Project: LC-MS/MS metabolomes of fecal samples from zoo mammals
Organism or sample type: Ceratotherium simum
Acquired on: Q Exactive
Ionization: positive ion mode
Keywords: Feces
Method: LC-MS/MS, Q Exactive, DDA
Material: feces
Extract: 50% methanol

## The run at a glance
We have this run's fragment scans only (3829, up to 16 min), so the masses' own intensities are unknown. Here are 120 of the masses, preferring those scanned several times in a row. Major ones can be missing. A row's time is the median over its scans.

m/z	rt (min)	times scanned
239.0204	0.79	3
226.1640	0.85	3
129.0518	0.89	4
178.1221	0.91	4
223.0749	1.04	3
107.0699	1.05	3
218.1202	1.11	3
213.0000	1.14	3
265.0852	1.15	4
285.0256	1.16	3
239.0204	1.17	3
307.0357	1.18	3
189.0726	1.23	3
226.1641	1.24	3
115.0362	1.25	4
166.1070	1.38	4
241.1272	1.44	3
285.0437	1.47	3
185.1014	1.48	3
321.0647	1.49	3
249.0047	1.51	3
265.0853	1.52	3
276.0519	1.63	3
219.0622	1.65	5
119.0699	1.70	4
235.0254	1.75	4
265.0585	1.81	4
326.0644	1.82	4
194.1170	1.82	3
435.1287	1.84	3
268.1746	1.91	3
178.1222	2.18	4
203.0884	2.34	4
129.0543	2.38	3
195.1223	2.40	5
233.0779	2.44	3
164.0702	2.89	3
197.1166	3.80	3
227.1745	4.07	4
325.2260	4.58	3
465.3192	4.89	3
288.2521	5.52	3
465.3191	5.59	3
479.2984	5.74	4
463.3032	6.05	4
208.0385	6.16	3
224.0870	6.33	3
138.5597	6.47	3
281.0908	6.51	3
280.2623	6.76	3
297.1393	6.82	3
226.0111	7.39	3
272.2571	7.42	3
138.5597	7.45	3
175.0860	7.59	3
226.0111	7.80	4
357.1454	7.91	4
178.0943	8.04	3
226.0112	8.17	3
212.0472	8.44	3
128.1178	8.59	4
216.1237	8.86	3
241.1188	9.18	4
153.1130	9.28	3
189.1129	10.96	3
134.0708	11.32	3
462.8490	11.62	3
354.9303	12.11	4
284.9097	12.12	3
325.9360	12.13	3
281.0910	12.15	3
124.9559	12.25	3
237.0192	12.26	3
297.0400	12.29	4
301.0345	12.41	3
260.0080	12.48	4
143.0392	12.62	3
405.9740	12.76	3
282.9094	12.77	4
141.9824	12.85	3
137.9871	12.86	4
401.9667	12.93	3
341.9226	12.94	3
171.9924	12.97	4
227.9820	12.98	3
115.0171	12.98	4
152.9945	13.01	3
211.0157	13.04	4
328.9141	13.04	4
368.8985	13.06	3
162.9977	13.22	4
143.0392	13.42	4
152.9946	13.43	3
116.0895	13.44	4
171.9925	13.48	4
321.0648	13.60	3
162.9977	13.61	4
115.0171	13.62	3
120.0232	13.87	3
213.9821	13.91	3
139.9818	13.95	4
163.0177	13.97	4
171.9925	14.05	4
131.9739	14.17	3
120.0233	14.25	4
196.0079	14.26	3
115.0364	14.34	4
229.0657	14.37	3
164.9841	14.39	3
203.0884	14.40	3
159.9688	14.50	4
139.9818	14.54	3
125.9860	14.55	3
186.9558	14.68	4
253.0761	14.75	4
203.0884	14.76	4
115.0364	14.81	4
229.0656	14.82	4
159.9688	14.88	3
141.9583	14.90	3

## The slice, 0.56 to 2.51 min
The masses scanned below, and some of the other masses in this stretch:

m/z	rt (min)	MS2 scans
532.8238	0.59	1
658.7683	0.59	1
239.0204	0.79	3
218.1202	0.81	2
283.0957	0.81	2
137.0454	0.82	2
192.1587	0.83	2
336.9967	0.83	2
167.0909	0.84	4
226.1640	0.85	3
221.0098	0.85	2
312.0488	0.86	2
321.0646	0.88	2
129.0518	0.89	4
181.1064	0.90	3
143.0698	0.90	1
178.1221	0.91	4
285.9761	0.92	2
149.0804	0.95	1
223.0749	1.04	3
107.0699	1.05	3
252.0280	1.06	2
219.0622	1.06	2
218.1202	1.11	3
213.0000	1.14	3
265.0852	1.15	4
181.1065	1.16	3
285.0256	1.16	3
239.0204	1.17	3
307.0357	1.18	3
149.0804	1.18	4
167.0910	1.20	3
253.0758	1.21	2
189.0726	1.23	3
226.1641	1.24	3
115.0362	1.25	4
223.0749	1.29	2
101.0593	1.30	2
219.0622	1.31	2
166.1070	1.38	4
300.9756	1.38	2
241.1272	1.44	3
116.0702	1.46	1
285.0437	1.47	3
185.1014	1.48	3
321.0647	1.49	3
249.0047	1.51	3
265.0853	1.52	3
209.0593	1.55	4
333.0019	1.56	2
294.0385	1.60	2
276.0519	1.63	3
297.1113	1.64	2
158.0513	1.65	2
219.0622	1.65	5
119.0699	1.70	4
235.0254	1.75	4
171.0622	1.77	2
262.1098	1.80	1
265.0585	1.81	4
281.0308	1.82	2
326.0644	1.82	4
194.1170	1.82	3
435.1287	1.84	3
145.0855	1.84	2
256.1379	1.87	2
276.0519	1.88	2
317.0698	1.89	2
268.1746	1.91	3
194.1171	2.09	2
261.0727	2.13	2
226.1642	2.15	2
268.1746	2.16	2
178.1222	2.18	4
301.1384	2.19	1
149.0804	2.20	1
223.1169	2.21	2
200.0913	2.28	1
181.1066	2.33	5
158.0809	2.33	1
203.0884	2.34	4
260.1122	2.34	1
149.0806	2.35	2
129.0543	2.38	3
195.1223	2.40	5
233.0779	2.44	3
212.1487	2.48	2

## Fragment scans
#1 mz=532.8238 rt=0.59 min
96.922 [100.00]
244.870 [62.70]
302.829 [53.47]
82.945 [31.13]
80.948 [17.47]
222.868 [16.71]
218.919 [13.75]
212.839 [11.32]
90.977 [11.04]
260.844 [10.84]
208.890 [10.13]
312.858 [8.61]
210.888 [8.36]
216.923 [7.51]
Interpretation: Reads as inorganic or metal-containing ion. Confidence 0.65.

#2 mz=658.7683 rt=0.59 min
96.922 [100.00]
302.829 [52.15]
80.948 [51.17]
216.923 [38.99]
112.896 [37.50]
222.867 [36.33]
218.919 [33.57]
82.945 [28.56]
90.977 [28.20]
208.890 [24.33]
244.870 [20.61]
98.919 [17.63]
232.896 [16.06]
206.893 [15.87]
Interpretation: Reads as inorganic or metal-containing ion. Confidence 0.65.

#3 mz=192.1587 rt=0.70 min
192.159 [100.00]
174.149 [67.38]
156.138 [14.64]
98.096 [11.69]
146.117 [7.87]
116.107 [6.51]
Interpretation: C9H21NO3, seen as [M+H]+. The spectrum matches Triisopropanolamine, CC(O)CN(CC(C)O)CC(C)O (MSI level 2).
Assigned peaks: m/z 192.159 C9H22NO3+ (precursor); m/z 174.149 C9H20NO2+; m/z 156.138 C9H18NO+; m/z 116.107 C6H14NO+; m/z 98.096 C6H12N+

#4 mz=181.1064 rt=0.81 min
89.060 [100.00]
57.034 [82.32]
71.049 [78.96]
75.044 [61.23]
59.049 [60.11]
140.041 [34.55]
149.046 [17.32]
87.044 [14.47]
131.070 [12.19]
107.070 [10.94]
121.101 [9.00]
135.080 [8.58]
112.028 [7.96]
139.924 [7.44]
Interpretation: Likely formula C7H16O5 ([M+H]+, ion C7H17O5+). Confidence 0.95.
Assigned peaks: m/z 131.070 C6H11O3+; m/z 107.070 C4H11O3+; m/z 89.060 C4H9O2+; m/z 87.044 C4H7O2+; m/z 75.044 C3H7O2+; m/z 71.049 C4H7O+; m/z 59.049 C3H7O+; m/z 57.034 C3H5O+
Structure candidates for C7H16O5 [M+H]+, most likely first: 3-(2-hydroxy-3-methoxypropoxy)propane-1,2-diol, COCC(O)COCC(O)CO (0.11); 3-[(2S)-3-hydroxy-2-methoxypropoxy]propane-1,2-diol, COC(CO)COCC(O)CO (0.08); COCC(CO)OC(CO)CO (in silico) (0.03); something else (0.78)

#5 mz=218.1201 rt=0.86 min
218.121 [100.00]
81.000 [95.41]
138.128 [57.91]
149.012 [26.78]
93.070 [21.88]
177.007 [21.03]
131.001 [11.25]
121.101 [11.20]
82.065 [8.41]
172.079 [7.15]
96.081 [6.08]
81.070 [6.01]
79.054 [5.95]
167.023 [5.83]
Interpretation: Likely formula C10H19NO2S ([M+H]+, ion C10H20NO2S+). Confidence 0.93. Likely class: Sulfonyls.
Assigned peaks: m/z 218.121 C10H20NO2S+ (precursor); m/z 172.079 C8H14NOS+; m/z 138.128 C9H16N+; m/z 121.101 C9H13+; m/z 96.081 C6H10N+; m/z 93.070 C7H9+; m/z 82.065 C5H8N+; m/z 81.070 C6H9+; m/z 81.000 CH5O2S+; m/z 79.054 C6H7+
Structure candidates for C10H19NO2S [M+H]+, most likely first: 9-methylsulfonylnonanenitrile, CS(=O)(=O)CCCCCCCCC#N (0.46); something else (0.54)

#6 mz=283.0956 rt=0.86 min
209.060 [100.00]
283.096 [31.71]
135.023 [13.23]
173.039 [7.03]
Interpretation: Level 4: C17H15O4+.
Assigned peaks: m/z 283.096 C17H15O4+ (precursor); m/z 209.060 C14H9O2+

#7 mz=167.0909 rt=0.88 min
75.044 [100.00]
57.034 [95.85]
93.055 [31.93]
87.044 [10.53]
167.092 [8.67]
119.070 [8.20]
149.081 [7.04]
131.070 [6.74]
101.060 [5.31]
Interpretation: Composition C6H15O5+; not identified further. Confidence 1.00. Likely class: Glycerolipids.
Assigned peaks: m/z 167.092 C6H15O5+ (precursor); m/z 149.081 C6H13O4+; m/z 131.070 C6H11O3+; m/z 119.070 C5H11O3+; m/z 101.060 C5H9O2+; m/z 93.055 C3H9O3+; m/z 87.044 C4H7O2+; m/z 75.044 C3H7O2+; m/z 57.034 C3H5O+

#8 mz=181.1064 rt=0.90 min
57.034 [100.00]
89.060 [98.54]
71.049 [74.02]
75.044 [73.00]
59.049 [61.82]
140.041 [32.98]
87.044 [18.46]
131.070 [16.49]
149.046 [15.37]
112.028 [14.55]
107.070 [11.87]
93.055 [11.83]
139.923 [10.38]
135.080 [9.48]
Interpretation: Likely formula C7H16O5 ([M+H]+, ion C7H17O5+). Confidence 0.96.
Assigned peaks: m/z 131.070 C6H11O3+; m/z 107.070 C4H11O3+; m/z 93.055 C3H9O3+; m/z 89.060 C4H9O2+; m/z 87.044 C4H7O2+; m/z 75.044 C3H7O2+; m/z 71.049 C4H7O+; m/z 59.049 C3H7O+; m/z 57.034 C3H5O+
Structure candidates for C7H16O5 [M+H]+, most likely first: 3-(2-hydroxy-3-methoxypropoxy)propane-1,2-diol, COCC(O)COCC(O)CO (0.11); 3-[(2S)-3-hydroxy-2-methoxypropoxy]propane-1,2-diol, COC(CO)COCC(O)CO (0.08); COCC(CO)OC(CO)CO (in silico) (0.03); something else (0.78)

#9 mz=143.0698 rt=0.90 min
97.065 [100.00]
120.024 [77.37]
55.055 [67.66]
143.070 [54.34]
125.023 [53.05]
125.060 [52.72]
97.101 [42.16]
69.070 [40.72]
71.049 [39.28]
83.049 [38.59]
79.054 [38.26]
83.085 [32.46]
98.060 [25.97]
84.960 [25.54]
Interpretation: Composition C7H11O3+; not identified further. Confidence 0.98.
Assigned peaks: m/z 143.070 C7H11O3+ (precursor); m/z 125.060 C7H9O2+; m/z 97.065 C6H9O+; m/z 83.049 C5H7O+; m/z 79.054 C6H7+; m/z 71.049 C4H7O+; m/z 69.070 C5H9+; m/z 55.055 C4H7+

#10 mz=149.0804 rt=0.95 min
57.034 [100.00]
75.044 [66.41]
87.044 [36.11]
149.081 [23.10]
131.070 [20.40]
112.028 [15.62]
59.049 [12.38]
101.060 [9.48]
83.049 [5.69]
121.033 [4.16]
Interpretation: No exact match. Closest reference: Ethylene glycol diglycidyl ether, C(COCC1CO1)OCC1CO1 ([M+H]+ 175.0965), shifted by -26.0157 (-C2H2). So [M+H]+ of C6H12O4. Reads as C2H2 fewer. The scaffold is a hypothesis.
Assigned peaks: m/z 149.081 C6H13O4+ (precursor); m/z 131.070 C6H11O3+; m/z 101.060 C5H9O2+; m/z 87.044 C4H7O2+; m/z 83.049 C5H7O+; m/z 75.044 C3H7O2+; m/z 59.049 C3H7O+; m/z 57.034 C3H5O+

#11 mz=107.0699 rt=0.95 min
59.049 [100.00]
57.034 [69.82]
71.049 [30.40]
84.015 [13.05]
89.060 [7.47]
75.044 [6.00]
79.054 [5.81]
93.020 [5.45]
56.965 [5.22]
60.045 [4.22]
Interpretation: Likely formula C4H10O3 ([M+H]+, ion C4H11O3+). Confidence 1.00.
Assigned peaks: m/z 89.060 C4H9O2+; m/z 75.044 C3H7O2+; m/z 71.049 C4H7O+; m/z 59.049 C3H7O+; m/z 57.034 C3H5O+
Structure candidates for C4H10O3 [M+H]+, most likely first: 1-Deoxy-threitol, CC(O)C(O)CO (0.44); 1,2,4-Butanetriol, OCCC(O)CO (0.07); 2-(hydroxymethyl)propane-1,3-diol, OCC(CO)CO (0.03); something else (0.46)

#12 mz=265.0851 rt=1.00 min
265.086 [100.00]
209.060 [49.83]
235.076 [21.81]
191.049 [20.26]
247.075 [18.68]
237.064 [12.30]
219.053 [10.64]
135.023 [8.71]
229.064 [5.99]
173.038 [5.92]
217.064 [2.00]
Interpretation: Formula only (level 4): ion C17H13O3+; adduct uncertain.
Assigned peaks: m/z 265.086 C17H13O3+ (precursor); m/z 247.075 C17H11O2+; m/z 235.076 C16H11O2+; m/z 229.064 C17H9O+; m/z 217.064 C16H9O+; m/z 209.060 C14H9O2+

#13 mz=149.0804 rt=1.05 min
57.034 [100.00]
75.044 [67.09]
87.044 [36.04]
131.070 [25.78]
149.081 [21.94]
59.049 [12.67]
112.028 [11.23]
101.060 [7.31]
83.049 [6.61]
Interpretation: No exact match. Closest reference: Ethylene glycol diglycidyl ether, C(COCC1CO1)OCC1CO1 ([M+H]+ 175.0965), shifted by -26.0157 (-C2H2). Likely C6H12O4, observed as [M+H]+. Most simply C2H2 fewer, position undetermined. The formula is firmer than the structure.
Assigned peaks: m/z 149.081 C6H13O4+ (precursor); m/z 131.070 C6H11O3+; m/z 101.060 C5H9O2+; m/z 87.044 C4H7O2+; m/z 83.049 C5H7O+; m/z 75.044 C3H7O2+; m/z 59.049 C3H7O+; m/z 57.034 C3H5O+

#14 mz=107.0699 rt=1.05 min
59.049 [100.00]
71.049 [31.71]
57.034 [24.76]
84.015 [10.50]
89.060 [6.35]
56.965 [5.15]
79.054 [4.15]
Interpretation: Likely formula C4H10O3 ([M+H]+, ion C4H11O3+). Confidence 1.00.
Assigned peaks: m/z 89.060 C4H9O2+; m/z 71.049 C4H7O+; m/z 59.049 C3H7O+; m/z 57.034 C3H5O+
Structure candidates for C4H10O3 [M+H]+, most likely first: 1-Deoxy-threitol, CC(O)C(O)CO (0.44); 1,2,4-Butanetriol, OCCC(O)CO (0.07); 2-(hydroxymethyl)propane-1,3-diol, OCC(CO)CO (0.03); something else (0.46)

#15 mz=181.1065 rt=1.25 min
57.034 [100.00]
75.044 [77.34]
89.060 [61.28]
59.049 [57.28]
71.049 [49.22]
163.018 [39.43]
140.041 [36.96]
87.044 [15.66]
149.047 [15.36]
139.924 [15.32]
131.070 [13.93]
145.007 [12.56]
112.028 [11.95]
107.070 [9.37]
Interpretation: Likely formula C7H16O5 ([M+H]+, ion C7H17O5+). Confidence 0.98. Likely class: Glycerolipids.
Assigned peaks: m/z 131.070 C6H11O3+; m/z 107.070 C4H11O3+; m/z 89.060 C4H9O2+; m/z 87.044 C4H7O2+; m/z 75.044 C3H7O2+; m/z 71.049 C4H7O+; m/z 59.049 C3H7O+; m/z 57.034 C3H5O+
Structure candidates for C7H16O5 [M+H]+, most likely first: 3-(2-hydroxy-3-methoxypropoxy)propane-1,2-diol, COCC(O)COCC(O)CO (0.16); 3-[(2S)-3-hydroxy-2-methoxypropoxy]propane-1,2-diol, COC(CO)COCC(O)CO (0.12); COCC(CO)OC(CO)CO (in silico) (0.05); 2-(2-hydroxy-3-methoxypropoxy)propane-1,3-diol, COCC(O)COC(CO)CO (0.04); something else (0.63)

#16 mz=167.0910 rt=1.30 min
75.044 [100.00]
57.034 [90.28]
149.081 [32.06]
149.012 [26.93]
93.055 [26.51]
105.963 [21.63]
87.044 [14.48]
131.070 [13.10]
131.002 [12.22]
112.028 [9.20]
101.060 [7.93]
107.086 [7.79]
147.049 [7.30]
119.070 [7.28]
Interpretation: Likely formula C6H14O5 ([M+H]+, ion C6H15O5+). Confidence 1.00.
Assigned peaks: m/z 149.081 C6H13O4+; m/z 131.070 C6H11O3+; m/z 119.070 C5H11O3+; m/z 101.060 C5H9O2+; m/z 93.055 C3H9O3+; m/z 87.044 C4H7O2+; m/z 75.044 C3H7O2+; m/z 57.034 C3H5O+
Structure candidates for C6H14O5 [M+H]+, most likely first: Diglycerol, OCC(O)COCC(O)CO (0.48); something else (0.52)

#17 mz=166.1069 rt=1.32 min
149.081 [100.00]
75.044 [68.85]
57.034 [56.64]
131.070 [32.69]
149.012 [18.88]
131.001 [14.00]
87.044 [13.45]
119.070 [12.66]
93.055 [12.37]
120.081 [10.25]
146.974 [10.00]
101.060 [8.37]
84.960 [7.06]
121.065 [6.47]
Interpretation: Composition C6H16NO4+; not identified further. Confidence 0.99.
Assigned peaks: m/z 149.081 C6H13O4+; m/z 131.070 C6H11O3+; m/z 119.070 C5H11O3+; m/z 101.060 C5H9O2+; m/z 93.055 C3H9O3+; m/z 87.044 C4H7O2+; m/z 75.044 C3H7O2+; m/z 57.034 C3H5O+

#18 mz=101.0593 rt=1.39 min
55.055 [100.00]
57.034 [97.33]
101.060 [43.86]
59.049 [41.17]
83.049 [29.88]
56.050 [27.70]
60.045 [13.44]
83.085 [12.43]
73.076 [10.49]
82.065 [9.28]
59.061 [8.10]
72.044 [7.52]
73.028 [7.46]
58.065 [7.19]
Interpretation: Likely formula C5H8O2 ([M+H]+, ion C5H9O2+). Confidence 0.92.
Assigned peaks: m/z 101.060 C5H9O2+ (precursor); m/z 83.049 C5H7O+; m/z 73.028 C3H5O2+; m/z 59.049 C3H7O+; m/z 57.034 C3H5O+; m/z 55.055 C4H7+
Structure candidates for C5H8O2 [M+H]+, most likely first: 5-valerolactone, O=C1CCCCO1 (0.46); 4-pentenoic acid, C=CCCC(=O)O (0.05); Gamma-Valerolactone, CC1CCC(=O)O1 (0.05); Glutaraldehyde, O=CCCCC=O (0.03); something else (0.41)

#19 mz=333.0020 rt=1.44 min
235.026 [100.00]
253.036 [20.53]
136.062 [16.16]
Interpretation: Neutral losses: HPO3 to 253.036, H3PO4 to 235.026. No formula scored well. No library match.

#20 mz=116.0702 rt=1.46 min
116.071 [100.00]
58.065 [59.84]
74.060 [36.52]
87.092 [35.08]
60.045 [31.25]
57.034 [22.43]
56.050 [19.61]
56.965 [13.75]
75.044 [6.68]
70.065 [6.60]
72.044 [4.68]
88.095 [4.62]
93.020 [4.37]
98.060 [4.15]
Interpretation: Likely formula C5H9NO2 ([M+H]+, ion C5H10NO2+). Confidence 0.96.
Assigned peaks: m/z 116.071 C5H10NO2+ (precursor); m/z 98.060 C5H8NO+; m/z 75.044 C3H7O2+; m/z 74.060 C3H8NO+; m/z 72.044 C3H6NO+; m/z 70.065 C4H8N+; m/z 60.045 C2H6NO+; m/z 58.065 C3H8N+; m/z 57.034 C3H5O+; m/z 56.050 C3H6N+

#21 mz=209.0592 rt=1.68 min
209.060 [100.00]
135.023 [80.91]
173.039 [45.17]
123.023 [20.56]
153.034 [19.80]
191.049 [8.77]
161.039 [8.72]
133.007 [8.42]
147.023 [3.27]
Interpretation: Precursor ion composition C14H9O2+; no structure assigned.

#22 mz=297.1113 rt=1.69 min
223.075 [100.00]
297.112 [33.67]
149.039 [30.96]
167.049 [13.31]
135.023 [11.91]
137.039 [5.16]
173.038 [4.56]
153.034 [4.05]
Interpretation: Precursor ion composition C18H17O4+; no structure assigned.
Assigned peaks: m/z 297.112 C18H17O4+ (precursor); m/z 223.075 C15H11O2+; m/z 167.049 C12H7O+

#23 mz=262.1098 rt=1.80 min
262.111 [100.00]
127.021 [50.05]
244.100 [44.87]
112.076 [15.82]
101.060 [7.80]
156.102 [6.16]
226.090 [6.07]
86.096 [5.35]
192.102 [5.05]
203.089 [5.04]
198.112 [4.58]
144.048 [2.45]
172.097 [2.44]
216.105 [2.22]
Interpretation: Composition C11H20NO4S+; not identified further. Confidence 0.94.
Assigned peaks: m/z 262.111 C11H20NO4S+ (precursor); m/z 244.100 C11H18NO3S+; m/z 226.090 C11H16NO2S+; m/z 216.105 C10H18NO2S+; m/z 198.112 C10H16NO3+; m/z 192.102 C11H14NO2+; m/z 172.097 C8H14NO3+; m/z 156.102 C8H14NO2+; m/z 144.048 C6H10NOS+; m/z 127.021 C6H7OS+; m/z 112.076 C6H10NO+; m/z 101.060 C5H9O2+; m/z 86.096 C5H12N+

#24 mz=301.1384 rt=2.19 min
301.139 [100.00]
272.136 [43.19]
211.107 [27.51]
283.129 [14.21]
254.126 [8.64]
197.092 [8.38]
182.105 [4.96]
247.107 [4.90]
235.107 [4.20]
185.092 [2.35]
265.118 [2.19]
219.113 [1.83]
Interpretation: Likely formula C13H20N2O6 ([M+H]+, ion C13H21N2O6+). Confidence 0.77.
Assigned peaks: m/z 301.139 C13H21N2O6+ (precursor); m/z 283.129 C13H19N2O5+; m/z 272.136 C12H20N2O5+•; m/z 265.118 C13H17N2O4+; m/z 254.126 C12H18N2O4+•; m/z 247.107 C13H15N2O3+; m/z 235.107 C12H15N2O3+; m/z 219.113 C12H15N2O2+; m/z 211.107 C10H15N2O3+; m/z 197.092 C9H13N2O3+; m/z 185.092 C8H13N2O3+; m/z 182.105 C9H14N2O2+•

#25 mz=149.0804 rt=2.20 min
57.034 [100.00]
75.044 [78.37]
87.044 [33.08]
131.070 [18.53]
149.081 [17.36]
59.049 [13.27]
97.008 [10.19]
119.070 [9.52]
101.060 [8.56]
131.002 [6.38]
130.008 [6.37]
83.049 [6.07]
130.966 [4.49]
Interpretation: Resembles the [M+H]+ spectrum of Ethylene glycol diglycidyl ether (C(COCC1CO1)OCC1CO1, m/z 175.0965); the precursor differs by -C2H2. Likely C6H12O4, observed as [M+H]+. The formula is firmer than the structure.
Assigned peaks: m/z 149.081 C6H13O4+ (precursor); m/z 131.070 C6H11O3+; m/z 119.070 C5H11O3+; m/z 101.060 C5H9O2+; m/z 87.044 C4H7O2+; m/z 83.049 C5H7O+; m/z 75.044 C3H7O2+; m/z 59.049 C3H7O+; m/z 57.034 C3H5O+

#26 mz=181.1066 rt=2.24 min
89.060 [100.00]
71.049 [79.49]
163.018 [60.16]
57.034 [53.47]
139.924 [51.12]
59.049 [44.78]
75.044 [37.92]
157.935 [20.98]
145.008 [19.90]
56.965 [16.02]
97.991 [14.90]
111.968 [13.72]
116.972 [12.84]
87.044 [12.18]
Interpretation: Likely formula C7H16O5 ([M+H]+, ion C7H17O5+). Confidence 0.97.
Assigned peaks: m/z 89.060 C4H9O2+; m/z 87.044 C4H7O2+; m/z 75.044 C3H7O2+; m/z 71.049 C4H7O+; m/z 59.049 C3H7O+; m/z 57.034 C3H5O+
Structure candidates for C7H16O5 [M+H]+, most likely first: 3-(2-hydroxy-3-methoxypropoxy)propane-1,2-diol, COCC(O)COCC(O)CO (0.16); 3-[(2S)-3-hydroxy-2-methoxypropoxy]propane-1,2-diol, COC(CO)COCC(O)CO (0.12); COCC(CO)OC(CO)CO (in silico) (0.05); 2-(2-hydroxy-3-methoxypropoxy)propane-1,3-diol, COCC(O)COC(CO)CO (0.04); something else (0.63)

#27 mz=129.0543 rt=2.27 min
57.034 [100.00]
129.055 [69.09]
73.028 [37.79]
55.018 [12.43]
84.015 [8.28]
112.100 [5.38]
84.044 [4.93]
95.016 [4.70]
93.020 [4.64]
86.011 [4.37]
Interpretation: Composition C6H9O3+; not identified further. Confidence 0.99.
Assigned peaks: m/z 129.055 C6H9O3+ (precursor); m/z 73.028 C3H5O2+; m/z 57.034 C3H5O+; m/z 55.018 C3H3O+

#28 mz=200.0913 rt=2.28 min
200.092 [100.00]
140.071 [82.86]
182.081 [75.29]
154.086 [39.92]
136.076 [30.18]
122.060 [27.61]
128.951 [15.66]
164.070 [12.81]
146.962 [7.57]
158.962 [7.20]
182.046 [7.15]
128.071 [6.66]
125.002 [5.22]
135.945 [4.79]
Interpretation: Composition C9H14NO4+; not identified further. Confidence 0.96.
Assigned peaks: m/z 200.092 C9H14NO4+ (precursor); m/z 182.081 C9H12NO3+; m/z 164.070 C9H10NO2+; m/z 154.086 C8H12NO2+; m/z 140.071 C7H10NO2+; m/z 136.076 C8H10NO+; m/z 128.071 C6H10NO2+; m/z 122.060 C7H8NO+

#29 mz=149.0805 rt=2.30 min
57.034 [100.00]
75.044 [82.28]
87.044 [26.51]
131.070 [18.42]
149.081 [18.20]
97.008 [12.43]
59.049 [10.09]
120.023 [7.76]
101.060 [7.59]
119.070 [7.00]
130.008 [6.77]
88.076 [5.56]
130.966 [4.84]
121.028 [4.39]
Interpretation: Composition C6H13O4+; not identified further. Confidence 0.99.
Assigned peaks: m/z 149.081 C6H13O4+ (precursor); m/z 131.070 C6H11O3+; m/z 119.070 C5H11O3+; m/z 101.060 C5H9O2+; m/z 87.044 C4H7O2+; m/z 75.044 C3H7O2+; m/z 59.049 C3H7O+; m/z 57.034 C3H5O+

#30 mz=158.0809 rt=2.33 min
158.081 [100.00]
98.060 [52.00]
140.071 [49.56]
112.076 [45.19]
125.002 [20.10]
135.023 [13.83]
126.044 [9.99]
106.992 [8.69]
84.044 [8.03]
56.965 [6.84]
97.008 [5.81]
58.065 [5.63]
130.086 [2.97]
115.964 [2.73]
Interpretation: Likely formula C7H11NO3 ([M+H]+, ion C7H12NO3+). Confidence 0.92.
Assigned peaks: m/z 158.081 C7H12NO3+ (precursor); m/z 140.071 C7H10NO2+; m/z 130.086 C6H12NO2+; m/z 112.076 C6H10NO+; m/z 98.060 C5H8NO+; m/z 84.044 C4H6NO+; m/z 58.065 C3H8N+

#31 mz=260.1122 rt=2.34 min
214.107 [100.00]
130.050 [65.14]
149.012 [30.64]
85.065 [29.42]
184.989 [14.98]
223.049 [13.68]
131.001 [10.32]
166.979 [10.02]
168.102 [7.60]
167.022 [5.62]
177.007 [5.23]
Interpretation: Likely formula C11H17NO6 ([M+H]+, ion C11H18NO6+). Confidence 0.95. Likely class: Carboxylic acids and derivatives.
Assigned peaks: m/z 214.107 C10H16NO4+; m/z 168.102 C9H14NO2+; m/z 130.050 C5H8NO3+; m/z 85.065 C5H9O+

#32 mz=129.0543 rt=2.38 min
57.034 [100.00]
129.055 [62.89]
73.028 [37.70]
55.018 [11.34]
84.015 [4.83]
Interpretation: Composition C6H9O3+; not identified further. Confidence 0.99.
Assigned peaks: m/z 129.055 C6H9O3+ (precursor); m/z 73.028 C3H5O2+; m/z 57.034 C3H5O+; m/z 55.018 C3H3O+

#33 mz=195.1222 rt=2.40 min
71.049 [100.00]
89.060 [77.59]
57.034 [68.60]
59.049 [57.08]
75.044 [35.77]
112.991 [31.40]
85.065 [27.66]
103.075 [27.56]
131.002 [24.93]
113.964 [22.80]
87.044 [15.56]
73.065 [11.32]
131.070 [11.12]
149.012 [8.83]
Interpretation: Likely formula C8H18O5 ([M+H]+, ion C8H19O5+). Confidence 0.97.
Assigned peaks: m/z 131.070 C6H11O3+; m/z 103.075 C5H11O2+; m/z 89.060 C4H9O2+; m/z 87.044 C4H7O2+; m/z 85.065 C5H9O+; m/z 75.044 C3H7O2+; m/z 73.065 C4H9O+; m/z 71.049 C4H7O+; m/z 59.049 C3H7O+; m/z 57.034 C3H5O+
Structure candidates for C8H18O5 [M+H]+, most likely first: 3-(2,3-dimethoxypropoxy)propane-1,2-diol, COCC(COCC(O)CO)OC (0.14); 3-(3-hydroxy-2-methoxypropoxy)-2-methoxypropan-1-ol, COC(CO)COCC(CO)OC (0.05); 1-(2-hydroxy-3-methoxypropoxy)-3-methoxypropan-2-ol, COCC(O)COCC(O)COC (0.04); 2-(1-hydroxy-3-methoxypropan-2-yl)oxy-3-methoxypropan-1-ol, COCC(CO)OC(CO)COC (0.03); 3-(1,3-dimethoxypropan-2-yloxy)propane-1,2-diol, COCC(COC)OCC(O)CO (0.03); something else (0.71)

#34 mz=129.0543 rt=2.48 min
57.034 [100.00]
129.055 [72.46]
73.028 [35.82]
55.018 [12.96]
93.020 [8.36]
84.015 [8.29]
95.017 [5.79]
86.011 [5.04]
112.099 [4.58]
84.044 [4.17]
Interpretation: Composition C6H9O3+; not identified further. Confidence 0.99.
Assigned peaks: m/z 129.055 C6H9O3+ (precursor); m/z 73.028 C3H5O2+; m/z 57.034 C3H5O+; m/z 55.018 C3H3O+

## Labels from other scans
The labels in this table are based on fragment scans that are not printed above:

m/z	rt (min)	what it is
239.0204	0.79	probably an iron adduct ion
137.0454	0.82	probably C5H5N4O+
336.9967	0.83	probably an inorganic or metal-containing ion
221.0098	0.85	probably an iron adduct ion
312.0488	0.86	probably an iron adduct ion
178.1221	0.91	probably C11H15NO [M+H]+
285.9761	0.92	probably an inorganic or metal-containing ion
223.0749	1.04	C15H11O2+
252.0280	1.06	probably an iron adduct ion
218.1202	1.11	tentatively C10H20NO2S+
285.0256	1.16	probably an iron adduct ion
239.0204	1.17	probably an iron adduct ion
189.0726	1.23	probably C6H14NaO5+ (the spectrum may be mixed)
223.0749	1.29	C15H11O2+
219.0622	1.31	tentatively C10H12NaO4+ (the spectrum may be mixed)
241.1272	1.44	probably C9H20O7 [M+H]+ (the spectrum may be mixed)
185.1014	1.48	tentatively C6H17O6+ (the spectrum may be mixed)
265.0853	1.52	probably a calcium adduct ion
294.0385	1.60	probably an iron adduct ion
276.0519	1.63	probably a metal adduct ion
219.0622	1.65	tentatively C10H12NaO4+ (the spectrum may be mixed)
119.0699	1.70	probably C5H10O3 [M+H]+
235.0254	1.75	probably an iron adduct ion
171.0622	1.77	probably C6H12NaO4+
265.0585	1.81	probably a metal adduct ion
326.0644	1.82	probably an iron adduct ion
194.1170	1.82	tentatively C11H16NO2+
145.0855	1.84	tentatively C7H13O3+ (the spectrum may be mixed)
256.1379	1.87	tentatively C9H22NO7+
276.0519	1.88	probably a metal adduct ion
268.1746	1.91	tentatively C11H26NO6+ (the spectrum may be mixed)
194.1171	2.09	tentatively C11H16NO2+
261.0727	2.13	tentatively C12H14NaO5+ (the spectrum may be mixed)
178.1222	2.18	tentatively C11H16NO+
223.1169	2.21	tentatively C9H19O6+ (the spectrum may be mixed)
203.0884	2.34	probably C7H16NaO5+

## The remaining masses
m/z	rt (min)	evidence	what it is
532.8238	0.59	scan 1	probably an inorganic or metal-containing ion
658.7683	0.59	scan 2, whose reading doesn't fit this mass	unknown
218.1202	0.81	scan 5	probably C10H19NO2S [M+H]+
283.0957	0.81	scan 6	C17H15O4+
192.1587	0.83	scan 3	putatively Triisopropanolamine, C9H21NO3 [M+H]+, usually a lab contaminant
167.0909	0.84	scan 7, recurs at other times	C6H15O5+ (perhaps background, or a peak's tail)
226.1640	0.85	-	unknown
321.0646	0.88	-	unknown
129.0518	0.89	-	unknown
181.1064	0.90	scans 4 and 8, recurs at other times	probably C7H16O5 [M+H]+ (perhaps background, or a peak's tail)
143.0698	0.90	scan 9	C7H11O3+
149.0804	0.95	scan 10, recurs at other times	probably C6H12O4 [M+H]+ (perhaps background, or a peak's tail)
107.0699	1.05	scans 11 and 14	probably C4H10O3 [M+H]+
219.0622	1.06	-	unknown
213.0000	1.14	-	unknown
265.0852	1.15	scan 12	C17H13O3+
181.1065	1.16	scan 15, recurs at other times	probably C7H16O5 [M+H]+ (perhaps background, or a peak's tail)
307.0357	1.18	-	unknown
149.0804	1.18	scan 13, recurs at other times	probably C6H12O4 [M+H]+ (perhaps background, or a peak's tail)
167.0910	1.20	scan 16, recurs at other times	probably C6H14O5 [M+H]+ (perhaps background, or a peak's tail)
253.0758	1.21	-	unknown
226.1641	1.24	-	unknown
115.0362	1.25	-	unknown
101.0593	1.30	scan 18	probably C5H8O2 [M+H]+
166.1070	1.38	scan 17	C6H16NO4+
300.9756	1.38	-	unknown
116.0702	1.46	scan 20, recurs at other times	probably C5H9NO2 [M+H]+ (perhaps background, or a peak's tail)
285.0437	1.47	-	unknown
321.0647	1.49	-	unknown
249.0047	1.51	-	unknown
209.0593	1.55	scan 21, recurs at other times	C14H9O2+ (perhaps background, or a peak's tail)
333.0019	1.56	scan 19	unknown
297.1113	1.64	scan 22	C18H17O4+
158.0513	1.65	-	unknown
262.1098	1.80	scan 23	C11H20NO4S+
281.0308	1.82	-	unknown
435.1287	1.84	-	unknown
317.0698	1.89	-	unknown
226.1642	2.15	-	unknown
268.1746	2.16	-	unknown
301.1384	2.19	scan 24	probably C13H20N2O6 [M+H]+
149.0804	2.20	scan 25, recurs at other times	probably C6H12O4 [M+H]+ (perhaps background, or a peak's tail)
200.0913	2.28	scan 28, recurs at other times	C9H14NO4+ (perhaps background, or a peak's tail)
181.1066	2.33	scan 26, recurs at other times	probably C7H16O5 [M+H]+ (perhaps background, or a peak's tail)
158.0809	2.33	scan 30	probably C7H11NO3 [M+H]+
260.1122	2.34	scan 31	probably C11H17NO6 [M+H]+
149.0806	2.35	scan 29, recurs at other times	C6H13O4+ (perhaps background, or a peak's tail)
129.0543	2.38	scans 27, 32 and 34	C6H9O3+
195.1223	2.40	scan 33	probably C8H18O5 [M+H]+
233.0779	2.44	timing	probably [M+K]+ of the molecule that gives 195.1223 (C8H18O5)
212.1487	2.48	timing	probably [M+NH4]+ of the molecule that gives 195.1223 (C8H18O5)

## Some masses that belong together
- At 2.40 min, 3 masses probably come from one molecule, C8H18O5: 195.1223 [M+H]+, 212.1487 [M+NH4]+ and 233.0779 [M+K]+.